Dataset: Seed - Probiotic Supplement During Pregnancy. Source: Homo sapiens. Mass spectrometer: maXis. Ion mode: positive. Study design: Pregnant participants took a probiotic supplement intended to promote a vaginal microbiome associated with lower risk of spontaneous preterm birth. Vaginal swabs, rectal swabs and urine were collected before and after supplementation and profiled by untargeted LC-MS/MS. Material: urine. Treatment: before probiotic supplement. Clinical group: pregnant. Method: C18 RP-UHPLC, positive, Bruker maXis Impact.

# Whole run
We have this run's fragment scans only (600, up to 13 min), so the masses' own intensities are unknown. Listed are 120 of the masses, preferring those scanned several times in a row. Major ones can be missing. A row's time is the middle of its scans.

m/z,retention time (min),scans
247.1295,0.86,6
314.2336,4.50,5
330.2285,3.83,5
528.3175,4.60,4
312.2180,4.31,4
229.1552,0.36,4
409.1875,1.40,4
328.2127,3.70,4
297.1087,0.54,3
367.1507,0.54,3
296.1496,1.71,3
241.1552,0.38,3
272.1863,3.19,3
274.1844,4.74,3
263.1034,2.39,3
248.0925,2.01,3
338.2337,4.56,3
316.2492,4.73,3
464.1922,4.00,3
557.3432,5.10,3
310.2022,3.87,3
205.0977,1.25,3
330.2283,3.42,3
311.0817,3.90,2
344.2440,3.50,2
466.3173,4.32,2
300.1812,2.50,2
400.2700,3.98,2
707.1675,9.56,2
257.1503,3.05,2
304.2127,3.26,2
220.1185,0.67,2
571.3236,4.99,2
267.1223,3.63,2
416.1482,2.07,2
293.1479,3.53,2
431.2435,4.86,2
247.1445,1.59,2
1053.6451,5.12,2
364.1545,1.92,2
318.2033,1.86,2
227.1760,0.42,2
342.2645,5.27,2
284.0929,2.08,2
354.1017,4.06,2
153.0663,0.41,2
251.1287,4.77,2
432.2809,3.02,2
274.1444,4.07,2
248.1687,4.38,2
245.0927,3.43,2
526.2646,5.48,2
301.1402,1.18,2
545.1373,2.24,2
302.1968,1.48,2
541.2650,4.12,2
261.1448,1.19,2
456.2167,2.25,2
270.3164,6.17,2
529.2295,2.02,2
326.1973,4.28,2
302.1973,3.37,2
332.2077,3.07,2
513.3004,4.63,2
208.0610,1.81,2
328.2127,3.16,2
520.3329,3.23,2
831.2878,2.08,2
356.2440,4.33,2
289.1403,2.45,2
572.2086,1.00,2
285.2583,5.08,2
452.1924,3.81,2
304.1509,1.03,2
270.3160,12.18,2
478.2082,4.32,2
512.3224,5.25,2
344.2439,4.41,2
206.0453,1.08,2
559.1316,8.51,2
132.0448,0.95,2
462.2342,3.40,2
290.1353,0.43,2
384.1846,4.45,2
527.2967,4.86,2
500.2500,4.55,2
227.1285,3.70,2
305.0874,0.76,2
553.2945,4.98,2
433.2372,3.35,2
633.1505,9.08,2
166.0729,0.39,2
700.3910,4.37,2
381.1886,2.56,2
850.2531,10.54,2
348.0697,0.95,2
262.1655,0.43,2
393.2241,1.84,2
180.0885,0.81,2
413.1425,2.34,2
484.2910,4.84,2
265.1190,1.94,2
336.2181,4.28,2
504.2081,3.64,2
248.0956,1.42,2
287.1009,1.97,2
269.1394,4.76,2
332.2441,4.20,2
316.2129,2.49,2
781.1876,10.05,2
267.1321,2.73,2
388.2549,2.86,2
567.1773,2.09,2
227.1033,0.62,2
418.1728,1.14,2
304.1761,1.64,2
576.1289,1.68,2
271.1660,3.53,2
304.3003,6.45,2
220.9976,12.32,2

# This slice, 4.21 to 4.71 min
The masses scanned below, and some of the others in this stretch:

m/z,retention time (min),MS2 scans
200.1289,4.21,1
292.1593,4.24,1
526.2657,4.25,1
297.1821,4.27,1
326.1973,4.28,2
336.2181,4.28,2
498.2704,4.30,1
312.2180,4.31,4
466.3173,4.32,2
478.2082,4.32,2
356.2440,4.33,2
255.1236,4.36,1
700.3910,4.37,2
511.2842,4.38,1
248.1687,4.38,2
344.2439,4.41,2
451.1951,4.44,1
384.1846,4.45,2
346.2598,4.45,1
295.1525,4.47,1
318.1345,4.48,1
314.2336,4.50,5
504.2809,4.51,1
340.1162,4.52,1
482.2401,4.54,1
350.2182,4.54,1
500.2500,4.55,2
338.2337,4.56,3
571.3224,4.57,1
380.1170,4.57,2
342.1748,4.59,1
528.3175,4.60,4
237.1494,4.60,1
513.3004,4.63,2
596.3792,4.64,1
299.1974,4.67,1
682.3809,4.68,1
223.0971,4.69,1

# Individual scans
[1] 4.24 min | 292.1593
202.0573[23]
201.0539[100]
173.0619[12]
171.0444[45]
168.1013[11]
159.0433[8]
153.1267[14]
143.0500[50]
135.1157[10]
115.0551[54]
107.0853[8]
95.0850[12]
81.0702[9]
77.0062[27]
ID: Low-mass fragments fit 115.0551 C9H7+, 81.0702 C6H9+.

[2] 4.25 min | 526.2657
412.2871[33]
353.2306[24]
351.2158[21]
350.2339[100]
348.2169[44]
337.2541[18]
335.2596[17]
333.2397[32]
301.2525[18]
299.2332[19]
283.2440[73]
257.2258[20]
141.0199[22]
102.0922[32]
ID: Ion formula probably C26H40NO10+. Confidence 0.79.
Annotated peaks:
  350.2339 C20H32NO4+ loss of C6H8O6
  348.2169 C20H30NO4+ loss of C6H10O6
  337.2541 C24H33O+ loss of C2H7NO9
  335.2596 C21H35O3+ loss of C5H5NO7
  301.2525 C21H33O+
  283.2440 C21H31+

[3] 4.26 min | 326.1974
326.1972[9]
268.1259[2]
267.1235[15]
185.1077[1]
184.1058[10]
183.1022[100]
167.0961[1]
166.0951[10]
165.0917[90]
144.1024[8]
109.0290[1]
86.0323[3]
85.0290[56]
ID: [M+H]+ of CAR 10:3;O, C17H27NO5 (rule-based lipid annotation).
Annotated peaks:
  326.1972 precursor
  267.1235 C14H19O5+ loss of C3H9N
  183.1022 C10H15O3+ loss of C7H13NO2
  165.0917 C10H13O2+ loss of C7H15NO3
  144.1024 C7H14NO2+ loss of C10H14O3
  85.0290 C4H5O2+

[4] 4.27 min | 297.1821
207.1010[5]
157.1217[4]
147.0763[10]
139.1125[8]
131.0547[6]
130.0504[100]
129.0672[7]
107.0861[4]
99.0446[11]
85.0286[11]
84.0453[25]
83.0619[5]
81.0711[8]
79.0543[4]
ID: Composition C15H25N2O4+; not identified further. Confidence 0.95. Likely class: Carboxylic acids and derivatives.
Annotated peaks:
  147.0763 C5H11N2O3+ loss of C10H14O
  139.1125 C9H15O+ loss of C6H10N2O3
  130.0504 C5H8NO3+ loss of C10H17NO
  129.0672 C5H9N2O2+ loss of C10H16O2
  99.0446 C5H7O2+ loss of C10H18N2O2
  85.0286 C4H5O2+
  84.0453 C4H6NO+
  81.0711 C6H9+

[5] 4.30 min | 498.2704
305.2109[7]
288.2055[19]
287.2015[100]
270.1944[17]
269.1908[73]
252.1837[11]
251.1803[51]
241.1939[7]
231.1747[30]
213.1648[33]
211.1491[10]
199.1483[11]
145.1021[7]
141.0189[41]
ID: Likely formula C25H36O9 ([M+NH4]+, ion C25H40NO9+). Confidence 0.91. Likely class: Steroids and steroid derivatives.
Annotated peaks:
  305.2109 C19H29O3+ loss of C6H11NO6
  287.2015 C19H27O2+
  269.1908 C19H25O+
  251.1803 C19H23+
  231.1747 C16H23O+
  213.1648 C16H21+
  211.1491 C16H19+
  199.1483 C15H19+
  145.1021 C11H13+
  141.0189 C6H5O4+
Structure candidates for C25H36O9 [M+NH4]+, most likely first:
  11-Oxo-androsterone glucuronide, CC12CC(=O)C3C(CCC4CC(OC5OC(C(=O)O)C(O)C(O)C5O)CCC43C)C1CCC2=O (0.10)
  not listed (0.90)

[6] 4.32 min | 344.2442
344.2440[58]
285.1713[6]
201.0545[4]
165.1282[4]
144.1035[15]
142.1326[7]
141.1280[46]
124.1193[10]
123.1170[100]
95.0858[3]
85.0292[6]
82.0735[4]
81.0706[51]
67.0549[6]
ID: Composition C18H34NO5+; not identified further. Confidence 0.99.
Annotated peaks:
  344.2440 precursor
  285.1713 C15H25O5+ loss of C3H9N
  165.1282 C11H17O+ loss of C7H17NO4
  141.1280 C9H17O+
  123.1170 C9H15+
  85.0292 C4H5O2+
  81.0706 C6H9+
  67.0549 C5H7+

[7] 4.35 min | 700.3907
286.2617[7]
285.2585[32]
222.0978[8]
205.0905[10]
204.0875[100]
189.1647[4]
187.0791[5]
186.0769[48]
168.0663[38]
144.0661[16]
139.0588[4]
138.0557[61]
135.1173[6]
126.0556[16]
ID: Composition C35H58NO13+; not identified further. Confidence 0.92.
Annotated peaks:
  285.2585 C21H33+
  222.0978 C8H16NO6+
  204.0875 C8H14NO5+
  189.1647 C14H21+
  186.0769 C8H12NO4+
  168.0663 C8H10NO3+
  144.0661 C6H10NO3+
  138.0557 C7H8NO2+
  135.1173 C10H15+
  126.0556 C6H8NO2+

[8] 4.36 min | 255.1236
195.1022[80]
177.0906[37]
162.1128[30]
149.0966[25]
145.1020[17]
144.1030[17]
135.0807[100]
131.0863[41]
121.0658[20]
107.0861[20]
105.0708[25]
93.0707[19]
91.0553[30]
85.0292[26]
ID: Likely formula C13H18O5 ([M+H]+, ion C13H19O5+). Confidence 0.89.
Annotated peaks:
  195.1022 C11H15O3+ loss of C2H4O2
  149.0966 C10H13O+ loss of C3H6O4
  145.1020 C11H13+ loss of C2H6O5
  135.0807 C9H11O+ loss of C4H8O4
  131.0863 C10H11+ loss of C3H8O5
  121.0658 C8H9O+ loss of C5H10O4
  107.0861 C8H11+ loss of C5H8O5
  105.0708 C8H9+ loss of C5H10O5
  93.0707 C7H9+ loss of C6H10O5
  91.0553 C7H7+ loss of C6H12O5
  85.0292 C4H5O2+ loss of C9H14O3
Structure candidates for C13H18O5 [M+H]+, most likely first:
  3,4-dimethyl-5-carboxyethyl-2-furanbutanoic acid, Cc1c(CCCC(=O)O)oc(CCC(=O)O)c1C (0.26)
  4-methyl-5-carboxyethyl-2-furanpentanoic acid, Cc1cc(CCCCC(=O)O)oc1CCC(=O)O (0.11)
  CC1CCC2CC(=O)OC3OC4CCC1C23OO4 (0.09)
  CC12CCC3CCCC4CC(=O)OC(O1)C34OO2 (0.05)
  CC12OCCC3(CCCC4CC(=O)OCC43O1)O2 (0.04)
  not listed (0.45)

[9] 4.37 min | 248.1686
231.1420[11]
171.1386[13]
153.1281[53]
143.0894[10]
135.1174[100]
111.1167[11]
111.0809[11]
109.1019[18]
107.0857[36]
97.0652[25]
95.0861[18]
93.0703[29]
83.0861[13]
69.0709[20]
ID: Composition C12H26NO2S+; not identified further. This ion alone may not settle the call. Confidence 0.97.
Annotated peaks:
  231.1420 C12H23O2S+ loss of NH3
  171.1386 C10H19O2+ loss of C2H7NS
  153.1281 C10H17O+
  143.0894 C8H15S+ loss of C4H11NO2
  135.1174 C10H15+
  111.1167 C8H15+ loss of C4H11NO2S
  111.0809 C7H11O+
  109.1019 C8H13+
  107.0857 C8H11+
  97.0652 C6H9O+
  95.0861 C7H11+
  93.0703 C7H9+
  83.0861 C6H11+ loss of C6H15NO2S
  69.0709 C5H9+ loss of C7H17NO2S

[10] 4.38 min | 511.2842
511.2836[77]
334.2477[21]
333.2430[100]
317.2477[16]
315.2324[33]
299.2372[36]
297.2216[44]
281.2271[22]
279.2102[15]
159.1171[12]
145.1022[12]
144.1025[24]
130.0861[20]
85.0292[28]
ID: Low-mass fragments fit 159.1171 C12H15+, 145.1022 C11H13+, 144.1025 C7H14NO2+, 85.0292 C4H5O2+. Candidate ion formulas, none certain: C26H43N2O6S+ 0.23.

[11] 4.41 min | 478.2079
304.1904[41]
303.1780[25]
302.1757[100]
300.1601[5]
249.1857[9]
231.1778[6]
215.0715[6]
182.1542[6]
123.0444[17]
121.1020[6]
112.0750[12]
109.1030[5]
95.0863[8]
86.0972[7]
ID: Ion formula probably C24H32NO9+. Confidence 0.79.
Annotated peaks:
  302.1757 C18H24NO3+ loss of C6H8O6
  300.1601 C18H22NO3+ loss of C6H10O6
  249.1857 C16H25O2+
  215.0715 C13H11O3+
  182.1542 C11H20NO+
  123.0444 C7H7O2+
  121.1020 C9H13+
  95.0863 C7H11+
  86.0972 C5H12N+

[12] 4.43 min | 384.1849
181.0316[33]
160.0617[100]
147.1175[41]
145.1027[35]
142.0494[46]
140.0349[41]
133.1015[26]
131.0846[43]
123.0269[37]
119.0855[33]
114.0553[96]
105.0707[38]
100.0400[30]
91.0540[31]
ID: Low-mass fragments fit 147.1175 C11H15+, 140.0349 C6H6NO3+, 133.1015 C10H13+, 119.0855 C9H11+, 114.0553 C5H8NO2+, 105.0707 C8H9+, 100.0400 C4H6NO2+, 91.0540 C7H7+.

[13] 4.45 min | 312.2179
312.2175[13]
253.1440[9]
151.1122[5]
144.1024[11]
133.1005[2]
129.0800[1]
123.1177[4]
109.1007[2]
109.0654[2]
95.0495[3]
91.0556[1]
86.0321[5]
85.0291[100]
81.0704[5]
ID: Fragments are those of a acylcarnitine. Mass fits CAR 10:2, C17H29NO4, as [M+H]+. Double-bond position and branching are not determined.
Annotated peaks:
  312.2175 precursor
  253.1440 C14H21O4+ loss of C3H9N
  151.1122 C10H15O+ loss of C7H15NO3
  144.1024 C7H14NO2+ loss of C10H16O2
  85.0291 C4H5O2+
  81.0704 C6H9+

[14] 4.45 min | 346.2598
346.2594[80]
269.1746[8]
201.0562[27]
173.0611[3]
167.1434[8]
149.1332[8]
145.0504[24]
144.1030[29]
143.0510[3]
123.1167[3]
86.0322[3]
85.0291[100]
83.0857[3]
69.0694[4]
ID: [M+H]+ of CAR 11:0;O, C18H35NO5 (rule-based lipid annotation). Only the carbons, unsaturation and extra oxygens of the chain are known.
Annotated peaks:
  346.2594 precursor
  269.1746 C15H25O4+
  167.1434 C11H19O+ loss of C7H17NO4
  149.1332 C11H17+
  145.0504 C6H9O4+
  144.1030 C7H14NO2+
  85.0291 C4H5O2+

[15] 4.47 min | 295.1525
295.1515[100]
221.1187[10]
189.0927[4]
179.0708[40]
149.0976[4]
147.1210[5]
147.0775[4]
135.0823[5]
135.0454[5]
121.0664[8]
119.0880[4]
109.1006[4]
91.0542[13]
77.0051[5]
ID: Composition C14H24NaO5+; not identified further. This ion alone may not settle the call.

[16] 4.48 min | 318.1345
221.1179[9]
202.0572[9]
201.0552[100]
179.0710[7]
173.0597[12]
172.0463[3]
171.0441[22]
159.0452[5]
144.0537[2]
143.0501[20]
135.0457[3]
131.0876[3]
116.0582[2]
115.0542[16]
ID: Composition C17H20NO5+; not identified further. Confidence 1.00.
Annotated peaks:
  221.1179 C13H17O3+ loss of C4H3NO2
  201.0552 C12H9O3+ loss of C5H11NO2
  179.0710 C10H11O3+ loss of C7H9NO2
  173.0597 C11H9O2+ loss of C6H11NO3
  171.0441 C11H7O2+ loss of C6H13NO3
  159.0452 C10H7O2+ loss of C7H13NO3
  143.0501 C10H7O+ loss of C7H13NO4
  115.0542 C9H7+

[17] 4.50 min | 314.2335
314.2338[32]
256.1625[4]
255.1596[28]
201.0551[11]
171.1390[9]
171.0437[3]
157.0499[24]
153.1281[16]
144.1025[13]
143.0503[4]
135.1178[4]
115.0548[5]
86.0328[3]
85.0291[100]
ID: [M+H]+ of CAR 10:1, C17H31NO4 (rule-based lipid annotation).
Annotated peaks:
  314.2338 precursor
  255.1596 C14H23O4+ loss of C3H9N
  171.1390 C10H19O2+ loss of C7H13NO2
  157.0499 C7H9O4+ loss of C10H23N
  153.1281 C10H17O+ loss of C7H15NO3
  144.1025 C7H14NO2+ loss of C10H18O2
  143.0503 C10H7O+
  115.0548 C9H7+
  85.0291 C4H5O2+

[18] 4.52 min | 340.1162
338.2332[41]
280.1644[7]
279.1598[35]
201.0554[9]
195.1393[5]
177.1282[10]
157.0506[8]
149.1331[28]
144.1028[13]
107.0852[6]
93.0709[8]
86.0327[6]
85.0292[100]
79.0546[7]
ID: Likely formula C17H19NO5 ([M+Na]+, ion C17H19NNaO5+). This ion alone may not settle the call. Confidence 0.91.
Annotated peaks:
  201.0554 C12H9O3+ loss of C5H10NNaO2
  177.1282 C12H17O+ loss of C5H2NNaO4
  157.0506 C7H9O4+ loss of C10H10NNaO
  149.1331 C11H17+ loss of C6H2NNaO5
  144.1028 C7H14NO2+ loss of C10H5NaO3
  107.0852 C8H11+
  93.0709 C7H9+
  85.0292 C4H5O2+
  79.0546 C6H7+

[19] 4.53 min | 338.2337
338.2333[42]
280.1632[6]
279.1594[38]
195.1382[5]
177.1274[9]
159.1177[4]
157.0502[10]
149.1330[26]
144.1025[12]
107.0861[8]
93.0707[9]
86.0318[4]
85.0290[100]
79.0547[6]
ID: Lipid: CAR 12:3 (C19H31NO4, [M+H]+).
Annotated peaks:
  338.2333 precursor
  279.1594 C16H23O4+ loss of C3H9N
  195.1382 C12H19O2+ loss of C7H13NO2
  177.1274 C12H17O+ loss of C7H15NO3
  159.1177 C12H15+ loss of C7H17NO4
  157.0502 C7H9O4+ loss of C12H23N
  149.1330 C11H17+ loss of C8H15NO4
  144.1025 C7H14NO2+ loss of C12H18O2
  107.0861 C8H11+
  93.0707 C7H9+
  85.0290 C4H5O2+
  79.0547 C6H7+

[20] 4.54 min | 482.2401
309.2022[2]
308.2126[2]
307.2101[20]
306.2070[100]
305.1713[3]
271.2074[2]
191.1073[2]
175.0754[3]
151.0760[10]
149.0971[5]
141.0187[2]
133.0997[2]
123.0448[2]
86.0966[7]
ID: Composition C24H36NO9+; not identified further. This ion alone may not settle the call. Confidence 0.95.
Annotated peaks:
  306.2070 C18H28NO3+ loss of C6H8O6
  151.0760 C9H11O2+
  149.0971 C10H13O+
  86.0966 C5H12N+

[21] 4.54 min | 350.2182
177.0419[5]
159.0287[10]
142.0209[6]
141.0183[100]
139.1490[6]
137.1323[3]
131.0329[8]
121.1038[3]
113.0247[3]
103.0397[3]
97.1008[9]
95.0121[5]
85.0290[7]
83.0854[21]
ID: Likely formula C16H28O7 ([M+NH4]+, ion C16H32NO7+). Confidence 0.99. Likely class: Organooxygen compounds.
Annotated peaks:
  159.0287 C6H7O5+
  141.0183 C6H5O4+
  139.1490 C10H19+
  97.1008 C7H13+
  95.0121 C5H3O2+
  85.0290 C4H5O2+
  83.0854 C6H11+
Structure candidates for C16H28O7 [M+NH4]+, most likely first:
  CC1CCC(C(C)C)C(OC2OC(C(=O)O)C(O)C(O)C2O)C1 (0.27)
  not listed (0.73)

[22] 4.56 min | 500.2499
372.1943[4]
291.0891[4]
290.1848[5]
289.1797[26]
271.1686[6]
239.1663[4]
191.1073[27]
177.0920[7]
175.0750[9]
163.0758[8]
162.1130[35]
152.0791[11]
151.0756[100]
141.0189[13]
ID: Composition C24H38NO10+; not identified further. Confidence 0.99.
Annotated peaks:
  289.1797 C18H25O3+
  191.1073 C12H15O2+
  177.0920 C11H13O2+
  163.0758 C10H11O2+
  162.1130 C7H16NO3+
  151.0756 C9H11O2+
  141.0189 C6H5O4+

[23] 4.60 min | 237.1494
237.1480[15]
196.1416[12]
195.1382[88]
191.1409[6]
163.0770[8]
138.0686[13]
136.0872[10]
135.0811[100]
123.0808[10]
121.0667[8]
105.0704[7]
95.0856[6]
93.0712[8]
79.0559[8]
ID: Composition C14H21O3+; not identified further. Confidence 1.00.
Annotated peaks:
  237.1480 precursor
  195.1382 C12H19O2+ loss of C2H2O
  138.0686 C8H10O2+•
  135.0811 C9H11O+ loss of C5H10O2
  123.0808 C8H11O+ loss of C6H10O2
  105.0704 C8H9+ loss of C6H12O3
  95.0856 C7H11+ loss of C7H10O3
  93.0712 C7H9+ loss of C7H12O3

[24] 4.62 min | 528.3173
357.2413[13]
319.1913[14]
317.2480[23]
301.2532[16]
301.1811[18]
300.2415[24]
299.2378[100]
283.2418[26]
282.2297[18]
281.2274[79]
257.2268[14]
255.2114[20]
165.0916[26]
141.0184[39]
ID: Likely formula C27H42O9 ([M+NH4]+, ion C27H46NO9+). Confidence 0.93. Likely class: Steroids and steroid derivatives.
Annotated peaks:
  319.1913 C19H27O4+
  317.2480 C21H33O2+
  301.2532 C21H33O+
  299.2378 C21H31O+
  281.2274 C21H29+
  257.2268 C19H29+
  255.2114 C19H27+
  165.0916 C10H13O2+
  141.0184 C6H5O4+
Structure candidates for C27H42O9 [M+NH4]+, most likely first:
  17alpha-hydroxypregnanolone glucuronide, CC(=O)C1(O)CCC2C3CCC4CC(OC5OC(C(=O)O)C(O)C(O)C5O)CCC4(C)C3CCC21C (0.23)
  not listed (0.77)

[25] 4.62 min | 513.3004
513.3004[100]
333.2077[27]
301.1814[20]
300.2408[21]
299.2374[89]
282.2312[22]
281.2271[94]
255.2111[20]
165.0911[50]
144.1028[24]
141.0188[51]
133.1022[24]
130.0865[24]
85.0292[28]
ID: Candidate ion formulas, none certain: C26H45N2O6S+ 0.53. Under C26H45N2O6S+: fragments: 333.2077 C20H29O4+, 301.1814 C19H25O3+, 299.2374 C21H31O+, 281.2271 C21H29+, 255.2111 C19H27+, 165.0911 C10H13O2+, 144.1028 C7H14NO2+, 141.0188 C6H5O4+, 133.1022 C10H13+, 130.0865 C6H12NO2+, 85.0292 C4H5O2+.

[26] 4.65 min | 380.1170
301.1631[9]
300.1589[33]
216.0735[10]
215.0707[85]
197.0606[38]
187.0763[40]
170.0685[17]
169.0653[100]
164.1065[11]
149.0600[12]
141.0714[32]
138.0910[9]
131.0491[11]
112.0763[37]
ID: Likely formula C18H21NO6S ([M+H]+, ion C18H22NO6S+). Confidence 0.93.
Annotated peaks:
  215.0707 C13H11O3+ loss of C5H11NO3S
  197.0606 C13H9O2+ loss of C5H13NO4S
  187.0763 C12H11O2+ loss of C6H11NO4S
  169.0653 C12H9O+
  149.0600 C9H9O2+
  141.0714 C11H9+
  138.0910 C8H12NO+
  131.0491 C9H7O+
  112.0763 C6H10NO+

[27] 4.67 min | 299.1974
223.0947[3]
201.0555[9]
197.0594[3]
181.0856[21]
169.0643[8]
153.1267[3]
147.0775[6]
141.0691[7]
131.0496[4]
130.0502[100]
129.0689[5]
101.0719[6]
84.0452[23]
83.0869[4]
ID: Low-mass fragments fit 130.0502 C5H8NO3+, 101.0719 C4H9N2O+, 84.0452 C4H6NO+.

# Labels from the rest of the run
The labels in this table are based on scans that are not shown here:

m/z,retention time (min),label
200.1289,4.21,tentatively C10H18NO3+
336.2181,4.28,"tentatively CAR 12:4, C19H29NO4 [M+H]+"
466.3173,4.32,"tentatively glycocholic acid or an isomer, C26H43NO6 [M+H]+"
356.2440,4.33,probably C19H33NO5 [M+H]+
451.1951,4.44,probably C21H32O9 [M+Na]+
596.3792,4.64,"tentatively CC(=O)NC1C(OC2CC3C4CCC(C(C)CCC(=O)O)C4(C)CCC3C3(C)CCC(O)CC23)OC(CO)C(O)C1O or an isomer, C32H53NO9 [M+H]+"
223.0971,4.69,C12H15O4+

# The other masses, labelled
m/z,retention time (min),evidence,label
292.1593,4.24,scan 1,unassigned
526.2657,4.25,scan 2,tentatively C26H40NO10+
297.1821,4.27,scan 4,C15H25N2O4+
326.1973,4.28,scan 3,"CAR 10:3;O, C17H27NO5 [M+H]+"
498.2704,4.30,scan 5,probably C25H36O9 [M+NH4]+
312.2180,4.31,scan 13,"CAR 10:2, C17H29NO4 [M+H]+"
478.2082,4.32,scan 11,tentatively C24H32NO9+
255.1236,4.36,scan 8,probably C13H18O5 [M+H]+
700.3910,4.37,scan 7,C35H58NO13+
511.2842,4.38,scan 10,unassigned
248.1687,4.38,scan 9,probably C12H26NO2S+
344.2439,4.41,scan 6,C18H34NO5+
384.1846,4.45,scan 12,unassigned
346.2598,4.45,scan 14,"CAR 11:0;O, C18H35NO5 [M+H]+"
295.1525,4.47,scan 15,probably C14H24NaO5+
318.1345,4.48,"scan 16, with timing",probably [M+H]+ of the molecule that gives 340.1162 (C17H19NO5)
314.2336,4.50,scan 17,"CAR 10:1, C17H31NO4 [M+H]+"
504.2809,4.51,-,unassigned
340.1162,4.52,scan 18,probably C17H19NO5 [M+Na]+
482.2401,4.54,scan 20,probably C24H36NO9+
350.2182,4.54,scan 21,probably C16H28O7 [M+NH4]+
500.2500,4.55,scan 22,C24H38NO10+
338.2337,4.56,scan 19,"CAR 12:3, C19H31NO4 [M+H]+"
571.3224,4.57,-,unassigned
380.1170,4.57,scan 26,probably C18H21NO6S [M+H]+
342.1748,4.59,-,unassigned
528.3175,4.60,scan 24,probably C27H42O9 [M+NH4]+
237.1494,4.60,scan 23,C14H21O3+
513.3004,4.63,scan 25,unassigned
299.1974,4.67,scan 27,unassigned
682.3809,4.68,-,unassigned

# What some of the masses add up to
- At 4.52 min, 2 masses probably come from one molecule, C17H19NO5: 340.1162 [M+Na]+ and 318.1345 [M+H]+.